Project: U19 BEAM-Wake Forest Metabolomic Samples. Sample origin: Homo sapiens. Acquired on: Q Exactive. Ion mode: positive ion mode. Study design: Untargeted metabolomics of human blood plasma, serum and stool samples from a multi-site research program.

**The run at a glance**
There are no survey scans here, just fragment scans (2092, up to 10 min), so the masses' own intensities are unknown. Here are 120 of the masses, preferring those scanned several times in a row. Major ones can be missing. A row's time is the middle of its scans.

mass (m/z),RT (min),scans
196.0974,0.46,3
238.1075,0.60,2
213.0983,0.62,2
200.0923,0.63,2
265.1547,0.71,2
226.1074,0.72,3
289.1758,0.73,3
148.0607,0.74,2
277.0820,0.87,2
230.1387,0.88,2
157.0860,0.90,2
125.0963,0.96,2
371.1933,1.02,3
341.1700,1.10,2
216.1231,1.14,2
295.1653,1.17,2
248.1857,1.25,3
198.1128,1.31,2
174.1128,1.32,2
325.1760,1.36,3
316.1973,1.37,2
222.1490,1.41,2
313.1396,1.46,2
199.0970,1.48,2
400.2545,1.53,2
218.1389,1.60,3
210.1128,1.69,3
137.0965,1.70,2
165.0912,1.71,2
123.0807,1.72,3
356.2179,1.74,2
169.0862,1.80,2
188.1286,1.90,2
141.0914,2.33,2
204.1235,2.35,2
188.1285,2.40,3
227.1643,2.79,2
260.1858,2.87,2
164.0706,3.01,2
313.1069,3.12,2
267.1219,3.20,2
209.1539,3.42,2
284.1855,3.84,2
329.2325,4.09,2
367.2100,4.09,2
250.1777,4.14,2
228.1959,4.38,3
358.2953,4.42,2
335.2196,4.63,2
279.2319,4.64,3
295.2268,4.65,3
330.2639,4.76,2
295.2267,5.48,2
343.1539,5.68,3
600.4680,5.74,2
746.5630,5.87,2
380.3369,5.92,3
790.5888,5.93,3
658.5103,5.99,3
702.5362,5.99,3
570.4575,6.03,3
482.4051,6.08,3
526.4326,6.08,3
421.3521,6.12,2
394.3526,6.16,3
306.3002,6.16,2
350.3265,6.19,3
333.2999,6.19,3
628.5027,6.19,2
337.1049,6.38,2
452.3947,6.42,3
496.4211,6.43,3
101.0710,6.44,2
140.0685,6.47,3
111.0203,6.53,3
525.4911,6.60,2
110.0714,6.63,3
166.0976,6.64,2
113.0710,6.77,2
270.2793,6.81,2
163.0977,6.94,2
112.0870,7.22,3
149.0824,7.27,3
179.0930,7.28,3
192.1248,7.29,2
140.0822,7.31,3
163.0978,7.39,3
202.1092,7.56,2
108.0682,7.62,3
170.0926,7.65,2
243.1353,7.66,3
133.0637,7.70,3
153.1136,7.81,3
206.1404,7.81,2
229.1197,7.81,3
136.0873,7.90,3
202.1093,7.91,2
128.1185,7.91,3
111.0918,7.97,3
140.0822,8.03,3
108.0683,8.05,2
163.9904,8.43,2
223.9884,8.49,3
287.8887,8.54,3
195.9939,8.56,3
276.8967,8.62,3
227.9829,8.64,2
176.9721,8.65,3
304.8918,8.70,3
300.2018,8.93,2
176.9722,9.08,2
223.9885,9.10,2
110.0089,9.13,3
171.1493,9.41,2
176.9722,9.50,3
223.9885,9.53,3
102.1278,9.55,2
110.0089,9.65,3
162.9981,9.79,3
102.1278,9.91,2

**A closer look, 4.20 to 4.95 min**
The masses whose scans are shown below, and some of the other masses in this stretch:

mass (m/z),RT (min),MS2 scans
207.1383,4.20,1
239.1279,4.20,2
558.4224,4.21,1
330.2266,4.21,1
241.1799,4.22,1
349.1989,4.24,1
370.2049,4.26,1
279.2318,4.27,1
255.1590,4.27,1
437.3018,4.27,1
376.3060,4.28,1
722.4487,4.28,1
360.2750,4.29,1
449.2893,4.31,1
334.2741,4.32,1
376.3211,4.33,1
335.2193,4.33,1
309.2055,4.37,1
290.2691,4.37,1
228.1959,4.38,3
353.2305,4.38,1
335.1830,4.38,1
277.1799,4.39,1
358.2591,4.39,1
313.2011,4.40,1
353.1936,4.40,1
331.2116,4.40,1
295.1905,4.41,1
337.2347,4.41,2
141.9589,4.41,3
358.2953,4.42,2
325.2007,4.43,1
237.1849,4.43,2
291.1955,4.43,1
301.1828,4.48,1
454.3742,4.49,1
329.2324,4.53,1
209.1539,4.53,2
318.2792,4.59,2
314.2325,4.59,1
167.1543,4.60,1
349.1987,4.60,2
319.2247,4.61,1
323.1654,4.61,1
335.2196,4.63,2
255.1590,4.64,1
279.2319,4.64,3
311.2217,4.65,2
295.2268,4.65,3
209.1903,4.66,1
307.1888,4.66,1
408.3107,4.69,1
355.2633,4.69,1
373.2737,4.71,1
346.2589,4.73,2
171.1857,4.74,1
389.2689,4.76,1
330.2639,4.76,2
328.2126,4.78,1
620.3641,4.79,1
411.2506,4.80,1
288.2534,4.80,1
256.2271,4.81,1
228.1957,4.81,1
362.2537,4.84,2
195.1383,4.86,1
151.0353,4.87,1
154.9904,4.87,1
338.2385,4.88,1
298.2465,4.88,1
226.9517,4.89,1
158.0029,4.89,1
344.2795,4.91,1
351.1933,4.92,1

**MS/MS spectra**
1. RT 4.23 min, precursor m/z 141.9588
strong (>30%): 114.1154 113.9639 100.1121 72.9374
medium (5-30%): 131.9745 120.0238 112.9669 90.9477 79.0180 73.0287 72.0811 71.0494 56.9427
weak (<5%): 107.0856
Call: Likely inorganic or metal-containing ion. Estimated probability 0.80.

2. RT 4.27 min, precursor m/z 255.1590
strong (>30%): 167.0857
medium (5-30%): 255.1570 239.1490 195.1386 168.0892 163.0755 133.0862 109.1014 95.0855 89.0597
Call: C14H23O4+; most likely C14H22O4 as [M+H]+. No structure assigned. Estimated probability 0.80.
Fragment ions:
  95.0855: C7H11+
  109.1014: C8H13+
  167.0857: C13H11+
  195.1386: C12H19O2+ (loss of C2H4O2)
  255.1570: precursor

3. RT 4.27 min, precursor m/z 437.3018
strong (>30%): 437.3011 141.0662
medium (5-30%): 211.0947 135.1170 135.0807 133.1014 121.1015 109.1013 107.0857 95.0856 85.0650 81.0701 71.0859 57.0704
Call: Best ion formula, uncertain: C24H41N2O5+. A better scan would help confirm this. Estimated probability 0.68.
Fragment ions:
  57.0704: C4H9+
  71.0859: C5H11+
  81.0701: C6H9+
  85.0650: C5H9O+
  95.0856: C7H11+
  107.0857: C8H11+
  109.1013: C8H13+
  121.1015: C9H13+
  133.1014: C10H13+
  135.0807: C9H11O+
  135.1170: C10H15+
  141.0662: C6H9N2O2+
  437.3011: precursor

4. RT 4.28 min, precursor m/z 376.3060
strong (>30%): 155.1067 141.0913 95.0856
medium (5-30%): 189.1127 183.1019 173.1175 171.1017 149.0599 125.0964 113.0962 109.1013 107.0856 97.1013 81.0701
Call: C20H42NO5+; most likely C20H38O5 as [M+NH4]+. No structure assigned. Estimated probability 0.93.
Fragment ions:
  81.0701: C6H9+
  95.0856: C7H11+
  97.1013: C7H13+
  107.0856: C8H11+
  109.1013: C8H13+
  113.0962: C7H13O+
  125.0964: C8H13O+
  141.0913: C8H13O2+
  149.0599: C9H9O2+
  155.1067: C9H15O2+
  171.1017: C9H15O3+
  173.1175: C9H17O3+
  183.1019: C10H15O3+
  189.1127: C9H17O4+

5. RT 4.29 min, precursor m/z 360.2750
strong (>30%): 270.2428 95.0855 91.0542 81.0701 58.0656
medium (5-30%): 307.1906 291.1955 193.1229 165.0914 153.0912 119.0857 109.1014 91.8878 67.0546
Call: Best ion formula, uncertain: C19H38NO5+. Estimated probability 0.58.
Fragment ions:
  67.0546: C5H7+
  81.0701: C6H9+
  91.0542: C7H7+
  95.0855: C7H11+
  109.1014: C8H13+
  119.0857: C9H11+
  153.0912: C9H13O2+
  165.0914: C10H13O2+
  193.1229: C12H17O2+
  270.2428: C16H32NO2+ (loss of C3H6O3)

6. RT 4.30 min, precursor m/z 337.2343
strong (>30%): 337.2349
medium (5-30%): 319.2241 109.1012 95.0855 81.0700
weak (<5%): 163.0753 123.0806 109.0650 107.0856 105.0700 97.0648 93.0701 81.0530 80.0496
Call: Mass differences fit H2O to 319.2241. By mass alone: 123.0806 C8H11O+, 109.1012 C8H13+, 109.0650 C7H9O+, 107.0856 C8H11+, 105.0700 C8H9+, 97.0648 C6H9O+, 95.0855 C7H11+, 93.0701 C7H9+, 81.0700 C6H9+, 80.0496 C5H6N+. No confident formula. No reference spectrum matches.

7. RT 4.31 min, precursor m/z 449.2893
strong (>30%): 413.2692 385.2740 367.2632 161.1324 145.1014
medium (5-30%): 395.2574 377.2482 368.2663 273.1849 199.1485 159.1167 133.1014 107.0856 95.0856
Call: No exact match. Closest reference: 12-Ketolithocholic acid, CC(CCC(=O)O)C1CCC2C3CCC4CC(O)CCC4(C)C3CC(=O)C12C ([M+H]+ 391.2843), shifted by +58.0055 (+C2H2O2). Formula C26H40O6, [M+H]+. The link is tentative.
Fragment ions:
  95.0856: C7H11+
  107.0856: C8H11+
  133.1014: C10H13+
  145.1014: C11H13+
  159.1167: C12H15+
  161.1324: C12H17+
  199.1485: C15H19+
  273.1849: C18H25O2+
  367.2632: C25H35O2+
  377.2482: C26H33O2+
  385.2740: C25H37O3+ (loss of CH2O2 + H2O)
  395.2574: C26H35O3+ (loss of 3 H2O)
  413.2692: C26H37O4+ (loss of 2 H2O)

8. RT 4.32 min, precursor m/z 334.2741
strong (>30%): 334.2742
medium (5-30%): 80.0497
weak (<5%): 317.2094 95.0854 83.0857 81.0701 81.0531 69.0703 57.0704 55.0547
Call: Likely 16-pyridin-1-ium-1-ylhexadecanoic acid, O=C(O)CCCCCCCCCCCCCCC[n+]1ccccc1 or a close isomer (C21H36NO2, [M]+). Estimated probability 0.72.
Fragment ions:
  55.0547: C4H7+
  57.0704: C4H9+
  69.0703: C5H9+
  80.0497: C5H6N+
  81.0701: C6H9+
  83.0857: C6H11+
  95.0854: C7H11+
  334.2742: precursor

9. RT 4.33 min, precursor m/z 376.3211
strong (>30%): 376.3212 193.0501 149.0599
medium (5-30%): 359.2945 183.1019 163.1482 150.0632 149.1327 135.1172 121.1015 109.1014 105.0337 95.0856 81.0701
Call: Best ion formula, uncertain: C24H42NO2+. Estimated probability 0.75.
Fragment ions:
  81.0701: C6H9+
  95.0856: C7H11+
  105.0337: C7H5O+
  109.1014: C8H13+
  121.1015: C9H13+
  135.1172: C10H15+
  149.0599: C9H9O2+
  149.1327: C11H17+
  163.1482: C12H19+
  359.2945: C24H39O2+ (loss of NH3)
  376.3212: precursor

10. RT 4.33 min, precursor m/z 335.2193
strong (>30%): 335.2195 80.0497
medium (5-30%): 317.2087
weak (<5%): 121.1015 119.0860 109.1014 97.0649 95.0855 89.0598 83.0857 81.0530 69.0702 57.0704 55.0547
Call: C18H32NaO4+; most likely C18H32O4 as [M+Na]+. No structure assigned.

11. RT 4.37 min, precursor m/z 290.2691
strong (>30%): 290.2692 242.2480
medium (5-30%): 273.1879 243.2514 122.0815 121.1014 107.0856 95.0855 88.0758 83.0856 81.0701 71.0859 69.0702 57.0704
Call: Best ion formula, uncertain: C16H36NO3+. Estimated probability 0.69.
Structure candidates for C16H32O3 [M+NH4]+, most likely first:
  hydroxyhexadecanoate, CCCCCCCCCCCCCCC(O)C(=O)O 7%
  3-Hydroxyhexadecanoic acid, CCCCCCCCCCCCCC(O)CC(=O)O 4%
  not listed 89%
Fragment ions:
  57.0704: C4H9+
  69.0702: C5H9+
  71.0859: C5H11+
  81.0701: C6H9+
  83.0856: C6H11+
  88.0758: C4H10NO+
  95.0855: C7H11+
  107.0856: C8H11+
  121.1014: C9H13+
  122.0815: C4H12NO3+
  242.2480: C15H32NO+ (loss of CH4O2)
  290.2692: precursor

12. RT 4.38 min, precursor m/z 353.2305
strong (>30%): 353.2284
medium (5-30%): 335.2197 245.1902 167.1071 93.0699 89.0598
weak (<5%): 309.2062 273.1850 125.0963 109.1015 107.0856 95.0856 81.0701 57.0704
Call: A weak lead: FA 18:1;O3, C18H34O5, [M+Na]+. A better scan would help confirm this. Estimated probability 0.55.
Fragment ions:
  57.0704: C4H9+
  81.0701: C6H9+
  93.0699: C7H9+
  95.0856: C7H11+
  107.0856: C8H11+
  109.1015: C8H13+
  125.0963: C8H13O+
  167.1071: C10H15O2+
  245.1902: C17H25O+
  335.2197: C18H32NaO4+ (loss of H2O)
  353.2284: precursor

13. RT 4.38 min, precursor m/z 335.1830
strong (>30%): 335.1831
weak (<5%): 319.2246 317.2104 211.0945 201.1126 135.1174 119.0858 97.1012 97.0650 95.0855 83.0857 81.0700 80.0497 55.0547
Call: Best ion formula, uncertain: C17H28NaO5+. A better scan would help confirm this.

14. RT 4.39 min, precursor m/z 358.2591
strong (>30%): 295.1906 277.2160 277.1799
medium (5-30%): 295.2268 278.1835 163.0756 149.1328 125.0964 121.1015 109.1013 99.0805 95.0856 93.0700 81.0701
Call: Best ion formula, uncertain: C19H36NO5+. Estimated probability 0.82.
Fragment ions:
  81.0701: C6H9+
  93.0700: C7H9+
  95.0856: C7H11+
  99.0805: C6H11O+
  109.1013: C8H13+
  121.1015: C9H13+
  125.0964: C8H13O+
  149.1328: C11H17+
  163.0756: C10H11O2+
  277.1799: C17H25O3+
  277.2160: C18H29O2+
  295.1906: C17H27O4+
  295.2268: C18H31O3+ (loss of CH5NO2)

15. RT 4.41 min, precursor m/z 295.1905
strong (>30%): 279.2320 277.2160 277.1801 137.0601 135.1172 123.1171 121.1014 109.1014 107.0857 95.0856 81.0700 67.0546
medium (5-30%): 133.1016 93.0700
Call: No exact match. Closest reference: FA 18:3;O2 ([M+H-H2O]+ 293.2111), shifted by +1.9793 (+O -CH2). That gives C17H27O4+. The scaffold is a hypothesis.
Fragment ions:
  67.0546: C5H7+
  81.0700: C6H9+
  93.0700: C7H9+
  95.0856: C7H11+
  107.0857: C8H11+
  109.1014: C8H13+
  121.1014: C9H13+
  123.1171: C9H15+
  133.1016: C10H13+
  135.1172: C10H15+
  137.0601: C8H9O2+
  277.1801: C17H25O3+ (loss of H2O)

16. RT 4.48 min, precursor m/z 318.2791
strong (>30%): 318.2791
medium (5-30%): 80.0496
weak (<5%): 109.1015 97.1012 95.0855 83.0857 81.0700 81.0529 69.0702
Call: Ion formula C21H36NO+; adduct and structure open. Estimated probability 1.00.
Fragment ions:
  69.0702: C5H9+
  80.0496: C5H6N+
  81.0700: C6H9+
  83.0857: C6H11+
  95.0855: C7H11+
  97.1012: C7H13+
  109.1015: C8H13+
  318.2791: precursor

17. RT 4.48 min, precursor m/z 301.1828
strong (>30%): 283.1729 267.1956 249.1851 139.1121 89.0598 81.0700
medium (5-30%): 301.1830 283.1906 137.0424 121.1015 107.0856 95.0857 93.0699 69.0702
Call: Mass differences fit H2O to 283.1729, H2S to 267.1956. By mass alone: 139.1121 C9H15O+, 121.1015 C9H13+, 107.0856 C8H11+, 95.0857 C7H11+, 93.0699 C7H9+, 89.0598 C4H9O2+, 81.0700 C6H9+, 69.0702 C5H9+. Possible markers: 89.0598 (polyethylene glycol unit). No confident formula. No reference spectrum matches.

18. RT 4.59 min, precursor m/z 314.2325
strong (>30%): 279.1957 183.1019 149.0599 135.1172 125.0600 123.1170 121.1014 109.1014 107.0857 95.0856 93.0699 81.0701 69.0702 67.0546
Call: Best ion formula, uncertain: C17H32NO4+. Estimated probability 0.81.
Fragment ions:
  67.0546: C5H7+
  69.0702: C5H9+
  81.0701: C6H9+
  93.0699: C7H9+
  95.0856: C7H11+
  107.0857: C8H11+
  109.1014: C8H13+
  121.1014: C9H13+
  123.1170: C9H15+
  125.0600: C7H9O2+
  135.1172: C10H15+
  149.0599: C9H9O2+
  183.1019: C10H15O3+
  279.1957: C17H27O3+ (loss of H2O + NH3)

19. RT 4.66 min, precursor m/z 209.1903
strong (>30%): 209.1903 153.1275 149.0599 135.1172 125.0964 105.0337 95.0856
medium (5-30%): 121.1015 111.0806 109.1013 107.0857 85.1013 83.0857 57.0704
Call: Ion formula C14H25O+; adduct and structure open. Estimated probability 1.00.
Fragment ions:
  57.0704: C4H9+
  83.0857: C6H11+
  85.1013: C6H13+
  95.0856: C7H11+
  107.0857: C8H11+
  109.1013: C8H13+
  111.0806: C7H11O+ (loss of C7H14)
  121.1015: C9H13+ (loss of C5H12O)
  125.0964: C8H13O+ (loss of C6H12)
  135.1172: C10H15+ (loss of C4H10O)
  153.1275: C10H17O+ (loss of C4H8)
  209.1903: precursor

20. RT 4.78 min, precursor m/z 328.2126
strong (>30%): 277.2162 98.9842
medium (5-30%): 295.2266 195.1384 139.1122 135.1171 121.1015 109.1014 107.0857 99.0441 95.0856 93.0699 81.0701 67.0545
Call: By mass alone: 139.1122 C9H15O+, 135.1171 C10H15+, 121.1015 C9H13+, 109.1014 C8H13+, 107.0857 C8H11+, 99.0441 C5H7O2+, 95.0856 C7H11+, 93.0699 C7H9+, 81.0701 C6H9+, 67.0545 C5H7+. No confident formula. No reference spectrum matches.

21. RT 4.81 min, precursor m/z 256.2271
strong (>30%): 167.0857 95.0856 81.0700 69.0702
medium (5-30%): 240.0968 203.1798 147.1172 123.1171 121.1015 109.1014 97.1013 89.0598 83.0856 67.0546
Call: Best ion formula, uncertain: C15H30NO2+. A better scan would help confirm this. Estimated probability 0.74.
Fragment ions:
  67.0546: C5H7+
  69.0702: C5H9+
  81.0700: C6H9+
  83.0856: C6H11+
  95.0856: C7H11+
  97.1013: C7H13+
  109.1014: C8H13+
  121.1015: C9H13+
  123.1171: C9H15+
  203.1798: C15H23+ (loss of 2 H2O + NH3)

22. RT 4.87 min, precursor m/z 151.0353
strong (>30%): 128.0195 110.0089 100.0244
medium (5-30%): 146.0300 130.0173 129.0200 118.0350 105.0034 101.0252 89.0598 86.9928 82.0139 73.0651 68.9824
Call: Reads as magnesium adduct ion (MgC5H7N2O2+). Estimated probability 0.79.

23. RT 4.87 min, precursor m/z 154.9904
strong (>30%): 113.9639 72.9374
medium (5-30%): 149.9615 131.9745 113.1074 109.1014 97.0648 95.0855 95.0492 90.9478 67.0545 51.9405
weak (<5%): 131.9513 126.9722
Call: Reads as iron adduct ion (FeC4H7N2O+). Estimated probability 0.96.

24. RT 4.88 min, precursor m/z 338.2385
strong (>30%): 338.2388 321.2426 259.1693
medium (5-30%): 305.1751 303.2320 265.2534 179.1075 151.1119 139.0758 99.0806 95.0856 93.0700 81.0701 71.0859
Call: By mass alone: 99.0806 C6H11O+, 95.0856 C7H11+, 93.0700 C7H9+, 81.0701 C6H9+, 71.0859 C5H11+. No confident formula. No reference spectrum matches.

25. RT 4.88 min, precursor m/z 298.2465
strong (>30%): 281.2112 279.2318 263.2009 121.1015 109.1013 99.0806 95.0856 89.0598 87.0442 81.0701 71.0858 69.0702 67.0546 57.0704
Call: Best ion formula, uncertain: C18H33O3+. The selected precursor is its M+1 isotope peak. Estimated probability 0.54.

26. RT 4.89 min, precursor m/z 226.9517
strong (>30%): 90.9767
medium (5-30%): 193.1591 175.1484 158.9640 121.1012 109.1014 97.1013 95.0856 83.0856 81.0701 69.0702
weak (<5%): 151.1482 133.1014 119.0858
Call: Likely salt cluster ion. Estimated probability 0.95.

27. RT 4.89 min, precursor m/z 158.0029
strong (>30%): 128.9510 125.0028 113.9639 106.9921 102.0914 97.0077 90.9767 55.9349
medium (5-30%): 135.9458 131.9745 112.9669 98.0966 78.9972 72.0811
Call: No confident formula. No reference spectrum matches.

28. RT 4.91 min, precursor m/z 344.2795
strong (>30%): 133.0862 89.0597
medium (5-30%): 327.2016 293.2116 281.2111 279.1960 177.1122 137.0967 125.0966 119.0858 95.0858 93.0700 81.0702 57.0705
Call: C19H38NO4+; most likely C19H34O4 as [M+NH4]+. No structure assigned. Estimated probability 0.88.
Fragment ions:
  57.0705: C4H9+
  81.0702: C6H9+
  93.0700: C7H9+
  95.0858: C7H11+
  119.0858: C9H11+
  125.0966: C8H13O+
  137.0967: C9H13O+
  281.2111: C17H29O3+

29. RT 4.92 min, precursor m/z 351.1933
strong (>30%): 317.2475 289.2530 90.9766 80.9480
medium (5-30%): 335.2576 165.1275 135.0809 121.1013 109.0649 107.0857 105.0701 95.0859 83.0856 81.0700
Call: C18H32KO4+; most likely C18H32O4 as [M+K]+. No structure assigned. This ion alone may not settle the call. Estimated probability 0.74.
Fragment ions:
  81.0700: C6H9+
  83.0856: C6H11+
  95.0859: C7H11+
  105.0701: C8H9+
  107.0857: C8H11+
  109.0649: C7H9O+
  121.1013: C9H13+
  135.0809: C9H11O+
  165.1275: C11H17O+

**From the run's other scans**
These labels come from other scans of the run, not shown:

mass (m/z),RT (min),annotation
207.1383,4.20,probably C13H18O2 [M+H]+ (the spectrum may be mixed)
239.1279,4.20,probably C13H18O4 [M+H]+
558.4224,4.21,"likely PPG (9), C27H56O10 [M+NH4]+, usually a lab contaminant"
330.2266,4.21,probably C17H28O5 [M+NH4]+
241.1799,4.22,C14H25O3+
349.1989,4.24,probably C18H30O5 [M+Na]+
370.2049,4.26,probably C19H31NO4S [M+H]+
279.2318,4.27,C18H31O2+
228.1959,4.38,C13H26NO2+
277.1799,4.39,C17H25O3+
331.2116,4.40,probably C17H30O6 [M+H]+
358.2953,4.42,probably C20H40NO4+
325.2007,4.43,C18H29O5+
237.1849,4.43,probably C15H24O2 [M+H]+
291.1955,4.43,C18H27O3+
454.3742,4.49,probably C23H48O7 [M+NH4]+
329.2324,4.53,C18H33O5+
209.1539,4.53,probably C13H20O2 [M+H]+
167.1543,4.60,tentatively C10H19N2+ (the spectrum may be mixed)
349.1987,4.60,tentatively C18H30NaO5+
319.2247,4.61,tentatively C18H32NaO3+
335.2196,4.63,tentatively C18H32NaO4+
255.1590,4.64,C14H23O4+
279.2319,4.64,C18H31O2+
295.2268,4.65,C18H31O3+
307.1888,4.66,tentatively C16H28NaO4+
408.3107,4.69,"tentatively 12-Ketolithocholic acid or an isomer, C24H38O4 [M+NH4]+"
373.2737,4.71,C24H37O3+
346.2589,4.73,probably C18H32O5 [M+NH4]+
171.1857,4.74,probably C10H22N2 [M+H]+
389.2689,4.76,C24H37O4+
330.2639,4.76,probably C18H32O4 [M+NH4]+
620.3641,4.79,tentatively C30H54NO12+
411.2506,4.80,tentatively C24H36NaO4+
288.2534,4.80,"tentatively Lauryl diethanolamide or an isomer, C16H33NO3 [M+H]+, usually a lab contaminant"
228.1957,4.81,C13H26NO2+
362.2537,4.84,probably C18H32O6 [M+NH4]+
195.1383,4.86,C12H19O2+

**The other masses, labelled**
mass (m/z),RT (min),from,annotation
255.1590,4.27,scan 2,probably C14H22O4 [M+H]+
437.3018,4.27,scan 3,tentatively C24H41N2O5+
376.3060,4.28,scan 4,probably C20H38O5 [M+NH4]+
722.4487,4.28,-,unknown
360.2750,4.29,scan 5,tentatively C19H38NO5+
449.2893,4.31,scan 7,probably C26H40O6 [M+H]+
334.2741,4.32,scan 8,"likely 16-pyridin-1-ium-1-ylhexadecanoic acid or an isomer, C21H36NO2 [M]+"
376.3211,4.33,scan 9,tentatively C24H42NO2+
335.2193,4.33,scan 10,probably C18H32O4 [M+Na]+
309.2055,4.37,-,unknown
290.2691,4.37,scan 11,tentatively C16H36NO3+
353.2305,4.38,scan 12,"tentatively FA 18:1;O3, C18H34O5 [M+Na]+"
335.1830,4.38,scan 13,tentatively C17H28NaO5+
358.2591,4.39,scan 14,tentatively C19H36NO5+
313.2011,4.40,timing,probably [M+H-H2O]+ of the molecule that gives 331.2116 (C17H30O6)
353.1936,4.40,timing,probably [M+Na]+ of the molecule that gives 331.2116 (C17H30O6)
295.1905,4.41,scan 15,C17H27O4+
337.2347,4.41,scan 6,unknown
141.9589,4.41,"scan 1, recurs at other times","probably an inorganic or metal-containing ion (perhaps background, or a peak's tail)"
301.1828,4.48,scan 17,unknown
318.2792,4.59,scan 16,C21H36NO+
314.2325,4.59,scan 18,tentatively C17H32NO4+
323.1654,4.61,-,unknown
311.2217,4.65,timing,probably [M+H-H2O]+ of the molecule that gives 346.2589 (C18H32O5)
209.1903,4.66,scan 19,C14H25O+
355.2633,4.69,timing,probably [M+H-2H2O]+ of the molecule that gives 408.3107 (tentatively 12-Ketolithocholic acid or an isomer)
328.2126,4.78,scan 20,unknown
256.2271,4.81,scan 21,tentatively C15H30NO2+
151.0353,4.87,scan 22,probably a magnesium adduct ion
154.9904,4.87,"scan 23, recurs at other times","probably an iron adduct ion (perhaps background, or a peak's tail)"
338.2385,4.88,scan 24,unknown
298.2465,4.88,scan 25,perhaps an isotope peak of C18H33O3+
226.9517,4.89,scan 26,probably a salt cluster ion
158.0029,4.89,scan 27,unknown
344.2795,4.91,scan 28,probably C19H34O4 [M+NH4]+
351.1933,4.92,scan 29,probably C18H32O4 [M+K]+

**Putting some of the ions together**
- At 4.40 min, 3 masses probably come from one molecule, C17H30O6: 331.2116 [M+H]+, 353.1936 [M+Na]+ and 313.2011 [M+H-H2O]+.
- At 4.69 min, 2 masses probably come from one molecule, tentatively 12-Ketolithocholic acid or an isomer (C24H38O4): 408.3107 [M+NH4]+ and 355.2633 [M+H-2H2O]+.
- At 4.73 min, 2 masses probably come from one molecule, C18H32O5: 346.2589 [M+NH4]+ and 311.2217 [M+H-H2O]+.